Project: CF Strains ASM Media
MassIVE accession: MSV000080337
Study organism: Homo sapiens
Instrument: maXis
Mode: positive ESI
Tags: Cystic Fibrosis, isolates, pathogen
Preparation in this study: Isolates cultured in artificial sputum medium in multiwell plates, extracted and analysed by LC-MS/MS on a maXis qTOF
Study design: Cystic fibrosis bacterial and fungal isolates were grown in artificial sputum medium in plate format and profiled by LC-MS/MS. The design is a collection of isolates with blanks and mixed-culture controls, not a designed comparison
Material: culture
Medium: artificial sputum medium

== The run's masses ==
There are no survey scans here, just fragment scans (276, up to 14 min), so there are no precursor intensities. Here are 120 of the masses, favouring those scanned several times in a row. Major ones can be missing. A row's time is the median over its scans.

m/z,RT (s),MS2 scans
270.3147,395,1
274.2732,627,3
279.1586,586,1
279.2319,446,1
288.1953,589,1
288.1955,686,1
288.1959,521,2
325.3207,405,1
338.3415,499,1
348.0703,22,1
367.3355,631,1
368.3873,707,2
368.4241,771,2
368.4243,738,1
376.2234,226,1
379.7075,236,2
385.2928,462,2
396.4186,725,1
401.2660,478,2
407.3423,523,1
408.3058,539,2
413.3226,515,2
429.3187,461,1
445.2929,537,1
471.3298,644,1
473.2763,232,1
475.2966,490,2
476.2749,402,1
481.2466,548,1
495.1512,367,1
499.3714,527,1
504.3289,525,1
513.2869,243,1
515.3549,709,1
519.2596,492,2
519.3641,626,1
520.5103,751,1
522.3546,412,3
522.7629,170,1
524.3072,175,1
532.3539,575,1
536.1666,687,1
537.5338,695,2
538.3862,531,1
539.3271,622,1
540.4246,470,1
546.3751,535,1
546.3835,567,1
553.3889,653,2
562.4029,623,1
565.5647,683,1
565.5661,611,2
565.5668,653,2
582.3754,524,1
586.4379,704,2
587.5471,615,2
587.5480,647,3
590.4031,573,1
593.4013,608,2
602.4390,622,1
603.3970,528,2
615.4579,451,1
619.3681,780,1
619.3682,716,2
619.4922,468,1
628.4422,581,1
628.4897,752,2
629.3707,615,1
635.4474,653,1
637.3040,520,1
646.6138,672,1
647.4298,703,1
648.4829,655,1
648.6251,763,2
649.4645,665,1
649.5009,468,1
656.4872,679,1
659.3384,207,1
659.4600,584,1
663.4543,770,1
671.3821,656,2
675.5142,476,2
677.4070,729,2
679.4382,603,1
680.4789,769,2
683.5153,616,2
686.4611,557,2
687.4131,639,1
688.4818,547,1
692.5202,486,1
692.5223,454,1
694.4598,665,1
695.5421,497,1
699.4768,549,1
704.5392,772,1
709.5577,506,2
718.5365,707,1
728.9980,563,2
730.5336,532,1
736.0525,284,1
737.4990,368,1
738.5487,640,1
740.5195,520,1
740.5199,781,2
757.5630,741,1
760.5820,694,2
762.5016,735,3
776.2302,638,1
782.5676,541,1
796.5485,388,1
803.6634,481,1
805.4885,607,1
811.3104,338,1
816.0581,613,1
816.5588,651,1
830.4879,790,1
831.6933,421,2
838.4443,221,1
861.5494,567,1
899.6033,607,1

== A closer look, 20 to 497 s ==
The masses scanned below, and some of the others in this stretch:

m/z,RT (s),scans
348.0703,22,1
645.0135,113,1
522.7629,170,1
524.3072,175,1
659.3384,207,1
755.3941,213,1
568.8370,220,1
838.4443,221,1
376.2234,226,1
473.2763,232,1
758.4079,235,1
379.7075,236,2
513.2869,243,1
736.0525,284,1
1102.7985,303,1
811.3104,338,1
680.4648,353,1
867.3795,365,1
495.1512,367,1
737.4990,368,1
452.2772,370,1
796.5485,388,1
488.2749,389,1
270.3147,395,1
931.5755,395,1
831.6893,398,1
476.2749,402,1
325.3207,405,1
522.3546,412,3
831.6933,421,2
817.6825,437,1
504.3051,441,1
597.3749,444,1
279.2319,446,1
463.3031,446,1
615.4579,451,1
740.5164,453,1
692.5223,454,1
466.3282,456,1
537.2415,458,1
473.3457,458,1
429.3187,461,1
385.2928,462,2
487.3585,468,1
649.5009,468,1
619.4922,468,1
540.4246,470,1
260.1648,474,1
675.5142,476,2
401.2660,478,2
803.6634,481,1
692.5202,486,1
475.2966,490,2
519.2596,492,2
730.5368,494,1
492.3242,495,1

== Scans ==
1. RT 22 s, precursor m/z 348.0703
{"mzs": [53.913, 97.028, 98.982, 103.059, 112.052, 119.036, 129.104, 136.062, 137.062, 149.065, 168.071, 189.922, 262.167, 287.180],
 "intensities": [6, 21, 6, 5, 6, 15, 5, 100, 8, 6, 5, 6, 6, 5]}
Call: Tentatively adenosine 5'-monophosphate, Nc1ncnc2c1ncn2C1OC(COP(=O)(O)O)C(O)C1O or a related isomer (C10H14N5O7P, [M+H]+). Estimated probability 0.67.
Candidates for C10H14N5O7P [M+H]+, with the chance of each: adenosine 5'-monophosphate, Nc1ncnc2c1ncn2C1OC(COP(=O)(O)O)C(O)C1O: 0.17; 2'-Adenylic acid, Nc1ncnc2c1ncn2C1OC(CO)C(O)C1OP(=O)(O)O: 0.12; N=c1ncn(C2OC(COP(=O)(O)O)C(O)C2O)c2nc[nH]c12: 0.05; 3'-AMP, Nc1ncnc2c1ncn2C1OC(CO)C(OP(=O)(O)O)C1O: 0.04; Alpha-adenosine monophosphate, Nc1ncnc2ncn(C3OC(COP(=O)(O)O)C(O)C3O)c12: 0.03; none of these: 0.59

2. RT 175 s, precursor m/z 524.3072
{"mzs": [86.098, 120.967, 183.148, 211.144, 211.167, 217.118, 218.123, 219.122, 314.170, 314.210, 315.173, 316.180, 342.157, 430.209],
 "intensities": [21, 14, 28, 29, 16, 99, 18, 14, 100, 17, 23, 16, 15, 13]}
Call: Fragments with one fitting formula: 86.098 C5H12N+. Possible markers: 86.098 (leucine or isoleucine immonium). Formula: undetermined. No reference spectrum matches.

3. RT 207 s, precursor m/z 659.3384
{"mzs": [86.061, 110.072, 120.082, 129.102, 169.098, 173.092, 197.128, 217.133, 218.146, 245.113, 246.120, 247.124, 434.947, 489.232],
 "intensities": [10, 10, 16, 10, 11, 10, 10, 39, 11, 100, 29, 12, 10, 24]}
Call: Fragments with one fitting formula: 120.082 C8H10N+, 86.061 C4H8NO+. Possible markers: 120.082 (phenylalanine immonium). Formula: undetermined. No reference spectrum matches.

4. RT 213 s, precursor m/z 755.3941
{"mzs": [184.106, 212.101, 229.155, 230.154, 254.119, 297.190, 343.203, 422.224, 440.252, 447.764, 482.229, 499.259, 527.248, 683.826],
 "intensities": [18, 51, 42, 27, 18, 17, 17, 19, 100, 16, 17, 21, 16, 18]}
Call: Formula: undetermined. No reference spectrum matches.

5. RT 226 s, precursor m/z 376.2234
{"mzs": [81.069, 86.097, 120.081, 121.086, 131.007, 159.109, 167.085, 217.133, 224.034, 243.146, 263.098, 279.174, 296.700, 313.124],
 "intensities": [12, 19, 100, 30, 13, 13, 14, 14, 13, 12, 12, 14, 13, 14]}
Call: Peaks explained: 120.081 C8H10N+, 86.097 C5H12N+. Tentative composition C20H30N3O4+. Estimated probability 0.51.
Candidates for C20H29N3O4 [M+H]+, with the chance of each: Leu-Phe-Pro, CC(C)CC(N)C(=O)NC(Cc1ccccc1)C(=O)N1CCCC1C(=O)O: 0.06; Ile-Phe-Pro, CCC(C)C(N)C(=O)NC(Cc1ccccc1)C(=O)N1CCCC1C(=O)O: 0.04; none of these: 0.90

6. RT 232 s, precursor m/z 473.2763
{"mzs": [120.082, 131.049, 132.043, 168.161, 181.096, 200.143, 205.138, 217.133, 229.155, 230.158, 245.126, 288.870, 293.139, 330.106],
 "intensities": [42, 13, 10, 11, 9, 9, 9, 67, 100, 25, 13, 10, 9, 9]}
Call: Fragments with one fitting formula: 120.082 C8H10N+. Possible markers: 120.082 (phenylalanine immonium). Formula: undetermined. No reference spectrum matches.

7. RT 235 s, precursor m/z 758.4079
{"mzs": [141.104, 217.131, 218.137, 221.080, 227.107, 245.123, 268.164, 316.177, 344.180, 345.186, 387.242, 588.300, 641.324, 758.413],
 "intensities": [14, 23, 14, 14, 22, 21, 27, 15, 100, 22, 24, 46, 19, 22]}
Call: Likely formula C37H55N7O10 ([M+H]+, ion C37H56N7O10+). A better scan would help confirm this. Estimated probability 0.80.
Candidates for C37H55N7O10 [M+H]+, with the chance of each: CC(NC(=O)C(N)C(C)C)C(=O)N1CCCC1C(=O)NC(Cc1ccccc1)C(=O)N1CCCC1C(=O)NC(CCC(=O)O)C(=O)NC(C(=O)O)C(C)C (in silico): 0.16; none of these: 0.84

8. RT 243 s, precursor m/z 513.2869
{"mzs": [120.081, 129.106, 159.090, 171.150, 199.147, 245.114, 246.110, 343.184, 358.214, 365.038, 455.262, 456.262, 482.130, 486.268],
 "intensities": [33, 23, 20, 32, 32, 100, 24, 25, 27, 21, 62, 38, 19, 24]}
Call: Fragments with one fitting formula: 171.150 C9H19N2O+, 120.081 C8H10N+. Possible markers: 120.081 (phenylalanine immonium). Formula: undetermined. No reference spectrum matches.

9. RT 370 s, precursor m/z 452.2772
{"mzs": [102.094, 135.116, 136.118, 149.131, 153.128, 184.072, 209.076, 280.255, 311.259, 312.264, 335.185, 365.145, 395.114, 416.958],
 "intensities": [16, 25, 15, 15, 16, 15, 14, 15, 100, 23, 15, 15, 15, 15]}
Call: Losses from the precursor: C2H8NO4P to 311.259. Fragment formulas: 311.259 C19H35O3+, 153.128 C10H17O+, 135.116 C10H15+. Tentative composition C21H43NO7P+.

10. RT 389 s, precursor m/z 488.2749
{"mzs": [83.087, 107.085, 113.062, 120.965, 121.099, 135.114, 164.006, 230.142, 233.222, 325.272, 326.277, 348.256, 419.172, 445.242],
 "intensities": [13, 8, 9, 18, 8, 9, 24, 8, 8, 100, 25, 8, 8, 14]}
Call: Probably LPE 17:1, C22H44NO7P, as [M+Na]+. Estimated probability 0.74.

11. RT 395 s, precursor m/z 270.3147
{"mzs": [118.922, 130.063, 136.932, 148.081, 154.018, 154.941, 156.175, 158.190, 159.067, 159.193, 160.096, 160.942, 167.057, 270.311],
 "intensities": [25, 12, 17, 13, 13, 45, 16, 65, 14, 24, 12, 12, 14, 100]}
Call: Fragments with one fitting formula: 158.190 C10H24N+, 156.175 C10H22N+. Formula: undetermined. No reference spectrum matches.

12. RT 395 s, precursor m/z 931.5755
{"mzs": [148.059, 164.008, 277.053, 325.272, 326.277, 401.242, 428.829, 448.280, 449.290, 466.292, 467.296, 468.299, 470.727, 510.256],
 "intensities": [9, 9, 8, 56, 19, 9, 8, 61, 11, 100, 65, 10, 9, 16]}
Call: Assigned product ions: 401.242 C26H34NaO2+, 277.053 C8H14NaO9+. Tentative composition C50H84NaO14+. Estimated probability 0.54.

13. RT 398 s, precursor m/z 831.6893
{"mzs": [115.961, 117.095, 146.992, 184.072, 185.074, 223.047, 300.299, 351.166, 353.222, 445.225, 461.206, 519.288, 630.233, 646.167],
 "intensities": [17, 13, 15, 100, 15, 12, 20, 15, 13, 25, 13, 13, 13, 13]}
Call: Tentative composition C47H96N2O7P+. A better scan would help confirm this.

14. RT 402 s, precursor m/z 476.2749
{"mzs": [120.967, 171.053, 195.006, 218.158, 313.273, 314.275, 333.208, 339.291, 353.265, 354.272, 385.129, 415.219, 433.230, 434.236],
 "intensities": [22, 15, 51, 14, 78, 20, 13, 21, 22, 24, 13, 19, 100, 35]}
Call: A weak lead: LPE 16:0, C21H44NO7P, [M+Na]+. Estimated probability 0.54.

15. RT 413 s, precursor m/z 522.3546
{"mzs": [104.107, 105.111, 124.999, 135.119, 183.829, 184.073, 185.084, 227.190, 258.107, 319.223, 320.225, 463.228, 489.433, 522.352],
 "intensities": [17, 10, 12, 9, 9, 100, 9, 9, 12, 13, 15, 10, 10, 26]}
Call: Assigned product ions: 184.073 C5H15NO4P+, 104.107 C5H14NO+. LPC 18:1, C26H52NO7P, [M+H]+; lysophosphatidylcholine by its class-specific fragments. Double-bond position and branching are not determined.

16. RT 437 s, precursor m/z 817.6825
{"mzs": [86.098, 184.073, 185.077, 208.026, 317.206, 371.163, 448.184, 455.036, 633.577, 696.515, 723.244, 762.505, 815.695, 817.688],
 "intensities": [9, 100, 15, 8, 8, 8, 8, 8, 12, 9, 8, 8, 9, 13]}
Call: Likely formula C46H90NO7P ([M+NH4]+, ion C46H94N2O7P+). Estimated probability 0.74.

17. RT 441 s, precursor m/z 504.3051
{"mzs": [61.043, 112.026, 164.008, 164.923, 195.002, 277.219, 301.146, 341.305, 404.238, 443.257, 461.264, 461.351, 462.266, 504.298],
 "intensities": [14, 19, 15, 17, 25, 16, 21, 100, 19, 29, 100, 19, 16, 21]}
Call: Assigned product ions: 461.264 C21H43NaO7P+, 341.305 C21H41O3+, 195.002 C3H9NaO6P+. A weak lead: LPE 18:0, C23H48NO7P, [M+Na]+.

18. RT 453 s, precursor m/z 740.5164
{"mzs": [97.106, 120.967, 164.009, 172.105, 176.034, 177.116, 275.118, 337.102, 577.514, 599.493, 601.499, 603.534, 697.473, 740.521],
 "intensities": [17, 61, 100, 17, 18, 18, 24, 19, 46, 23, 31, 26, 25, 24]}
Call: Losses from the precursor: C2H8NO4P to 599.493. Tentative composition C39H76NNaO8P+. Estimated probability 0.88. Class: Glycerophospholipids. Another ion of the same compound would help confirm this.

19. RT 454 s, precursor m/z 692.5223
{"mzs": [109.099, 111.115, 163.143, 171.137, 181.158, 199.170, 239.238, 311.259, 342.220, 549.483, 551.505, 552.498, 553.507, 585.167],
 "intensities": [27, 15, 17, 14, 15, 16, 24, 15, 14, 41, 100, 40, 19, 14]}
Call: phosphatidylethanolamine; PE 32:0; C37H74NO8P; [M+H]+. Sum composition; the individual chains are not resolved.

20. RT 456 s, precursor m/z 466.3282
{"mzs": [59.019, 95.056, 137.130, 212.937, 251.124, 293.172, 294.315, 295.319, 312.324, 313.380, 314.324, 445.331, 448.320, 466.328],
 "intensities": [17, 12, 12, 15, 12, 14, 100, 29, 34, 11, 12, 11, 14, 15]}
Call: Losses from the precursor: H2O to 448.320. Fragment formulas: 312.324 C20H42NO+, 294.315 C20H40N+. Tentative composition C23H49NO6P+. Estimated probability 0.86. Class: Glycerophospholipids.

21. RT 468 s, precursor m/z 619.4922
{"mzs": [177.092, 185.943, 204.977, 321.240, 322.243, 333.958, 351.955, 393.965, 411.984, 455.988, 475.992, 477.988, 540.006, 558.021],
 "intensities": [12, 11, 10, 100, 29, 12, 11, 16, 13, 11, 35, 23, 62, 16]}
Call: Assigned product ions: 321.240 C20H33O3+, 177.092 C11H13O2+. Tentative composition C38H67O6+. Much of the strong signal is not assigned to this ion.

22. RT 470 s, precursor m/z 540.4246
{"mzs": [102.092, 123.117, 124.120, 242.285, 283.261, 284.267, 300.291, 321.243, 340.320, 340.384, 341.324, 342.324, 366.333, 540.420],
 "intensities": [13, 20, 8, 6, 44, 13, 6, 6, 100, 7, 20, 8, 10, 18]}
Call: Assigned product ions: 340.320 C21H42NO2+, 283.261 C18H35O2+, 123.117 C9H15+. Likely formula C31H57NO6 ([M+H]+, ion C31H58NO6+). Estimated probability 0.77.
Candidates for C31H57NO6 [M+H]+, with the chance of each: CCCCCCCCCCCCCCCC(=O)OCCN1C(C)(C)CC(OC(=O)CCC(=O)O)CC1(C)C (in silico): 0.23; none of these: 0.77

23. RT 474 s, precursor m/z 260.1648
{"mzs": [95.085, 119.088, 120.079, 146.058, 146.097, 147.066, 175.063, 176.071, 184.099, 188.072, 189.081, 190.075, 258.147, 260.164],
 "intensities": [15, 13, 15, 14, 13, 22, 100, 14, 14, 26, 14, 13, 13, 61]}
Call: Composition C16H22NO2+; not identified further. A better scan would help confirm this.

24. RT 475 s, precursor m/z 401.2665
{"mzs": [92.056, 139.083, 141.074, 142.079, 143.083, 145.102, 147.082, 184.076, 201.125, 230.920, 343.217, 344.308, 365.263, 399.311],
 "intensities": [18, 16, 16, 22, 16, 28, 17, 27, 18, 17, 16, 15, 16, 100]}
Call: Tentative composition C23H38NaO4+. Another ion of the same compound would help confirm this. Much of the strong signal is not assigned to this ion.

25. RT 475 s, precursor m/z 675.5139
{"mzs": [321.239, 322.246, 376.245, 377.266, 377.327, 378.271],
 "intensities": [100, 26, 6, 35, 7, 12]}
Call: Fragments: 377.327 C21H45O5+, 321.239 C18H34NaO3+. Tentative composition C39H72NaO7+. Estimated probability 0.50.

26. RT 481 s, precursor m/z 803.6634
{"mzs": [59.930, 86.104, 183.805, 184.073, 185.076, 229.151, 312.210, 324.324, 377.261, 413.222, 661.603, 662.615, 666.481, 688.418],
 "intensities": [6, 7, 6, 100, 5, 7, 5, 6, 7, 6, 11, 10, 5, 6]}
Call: Assigned product ions: 324.324 C21H42NO+, 184.073 C5H15NO4P+. Probably SM 40:1;O3, C45H91N2O7P, as [M+H]+. Estimated probability 0.74.

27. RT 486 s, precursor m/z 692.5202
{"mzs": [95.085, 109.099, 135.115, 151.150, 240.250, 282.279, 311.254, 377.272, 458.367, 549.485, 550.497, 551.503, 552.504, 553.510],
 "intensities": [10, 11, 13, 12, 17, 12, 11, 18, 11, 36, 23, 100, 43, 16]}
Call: Assigned ions: 551.503 C35H67O4+, 550.497 C31H69NO4P+, 549.485 C35H65O4+, 282.279 C18H36NO+. Level 3: PE 32:0 | C37H74NO8P | [M+H]+. Sum composition; the individual chains are not resolved.

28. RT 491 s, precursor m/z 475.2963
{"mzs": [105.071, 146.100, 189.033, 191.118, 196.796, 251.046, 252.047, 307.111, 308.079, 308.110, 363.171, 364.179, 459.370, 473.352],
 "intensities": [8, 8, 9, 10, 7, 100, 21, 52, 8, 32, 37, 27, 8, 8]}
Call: Fragment formulas: 363.171 C20H28O4P+, 307.111 C16H20O4P+, 251.046 C12H12O4P+, 105.071 C8H9+. Tentative composition C28H44O4P+. Estimated probability 0.57.
Candidates for C28H43O4P [M+H]+, with the chance of each: CC(C)(C)CC(C)(C)c1ccc(OP(=O)(O)Oc2ccc(C(C)(C)CC(C)(C)C)cc2)cc1: 0.29; bis(4-tert-butylphenyl) 2-ethylhexyl phosphate, CCCCC(CC)COP(=O)(Oc1ccc(C(C)(C)C)cc1)Oc1ccc(C(C)(C)C)cc1: 0.13; none of these: 0.58

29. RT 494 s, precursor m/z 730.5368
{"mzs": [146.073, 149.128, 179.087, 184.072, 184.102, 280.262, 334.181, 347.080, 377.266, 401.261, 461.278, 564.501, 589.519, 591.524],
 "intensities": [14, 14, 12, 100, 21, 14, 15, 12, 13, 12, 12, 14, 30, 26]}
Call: Losses from the precursor: C2H8NO4P to 589.519. Assigned ions: 589.519 C38H69O4+, 564.501 C35H66NO4+, 377.266 C23H37O4+, 280.262 C18H34NO+, 184.072 C5H15NO4P+, 179.087 C14H11+. Tentative composition C40H77NO8P+. Estimated probability 0.74. Class: Glycerophospholipids.

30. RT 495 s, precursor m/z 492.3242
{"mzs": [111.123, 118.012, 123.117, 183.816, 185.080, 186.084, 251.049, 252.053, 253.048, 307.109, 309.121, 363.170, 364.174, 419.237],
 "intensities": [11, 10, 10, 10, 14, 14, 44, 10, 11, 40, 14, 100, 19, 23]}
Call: Tentative composition C30H42N3O3+. A better scan would help confirm this. Estimated probability 0.75.

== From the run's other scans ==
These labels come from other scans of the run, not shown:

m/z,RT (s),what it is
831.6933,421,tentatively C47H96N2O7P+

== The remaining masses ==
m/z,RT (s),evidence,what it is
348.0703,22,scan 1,"tentatively adenosine 5'-monophosphate or an isomer, C10H14N5O7P [M+H]+"
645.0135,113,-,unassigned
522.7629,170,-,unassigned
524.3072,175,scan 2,unassigned
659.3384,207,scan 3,unassigned
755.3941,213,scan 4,unassigned
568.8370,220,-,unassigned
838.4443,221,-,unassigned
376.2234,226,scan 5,tentatively C20H30N3O4+
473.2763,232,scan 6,unassigned
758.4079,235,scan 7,probably C37H55N7O10 [M+H]+
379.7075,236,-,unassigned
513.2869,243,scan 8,unassigned
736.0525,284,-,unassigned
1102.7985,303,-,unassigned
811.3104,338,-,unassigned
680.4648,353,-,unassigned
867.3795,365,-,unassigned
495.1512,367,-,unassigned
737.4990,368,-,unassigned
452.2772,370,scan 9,tentatively C21H43NO7P+
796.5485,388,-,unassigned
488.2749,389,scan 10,"likely LPE 17:1, C22H44NO7P [M+Na]+"
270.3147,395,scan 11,unassigned
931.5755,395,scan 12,tentatively C50H84NaO14+
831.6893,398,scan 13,tentatively C47H96N2O7P+
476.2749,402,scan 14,"tentatively LPE 16:0, C21H44NO7P [M+Na]+"
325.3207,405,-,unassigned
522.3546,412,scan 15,"LPC 18:1, C26H52NO7P [M+H]+"
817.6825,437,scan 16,probably C46H90NO7P [M+NH4]+
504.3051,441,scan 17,"tentatively LPE 18:0, C23H48NO7P [M+Na]+"
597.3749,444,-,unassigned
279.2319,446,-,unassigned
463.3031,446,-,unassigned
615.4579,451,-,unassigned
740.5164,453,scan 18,tentatively C39H76NNaO8P+
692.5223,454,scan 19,"PE 32:0, C37H74NO8P [M+H]+"
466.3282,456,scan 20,tentatively C23H49NO6P+
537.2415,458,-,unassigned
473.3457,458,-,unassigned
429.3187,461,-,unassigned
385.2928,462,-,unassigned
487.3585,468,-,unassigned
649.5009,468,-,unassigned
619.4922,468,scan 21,tentatively C38H67O6+ (the spectrum may be mixed)
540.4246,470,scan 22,probably C31H57NO6 [M+H]+
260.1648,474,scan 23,probably C16H22NO2+
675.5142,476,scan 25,tentatively C39H72NaO7+
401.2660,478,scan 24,tentatively C23H38NaO4+ (the spectrum may be mixed)
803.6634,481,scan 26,"likely SM 40:1;O3, C45H91N2O7P [M+H]+"
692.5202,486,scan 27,"PE 32:0, C37H74NO8P [M+H]+"
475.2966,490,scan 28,tentatively C28H44O4P+
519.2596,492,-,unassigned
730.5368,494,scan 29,tentatively C40H77NO8P+
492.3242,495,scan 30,tentatively C30H42N3O3+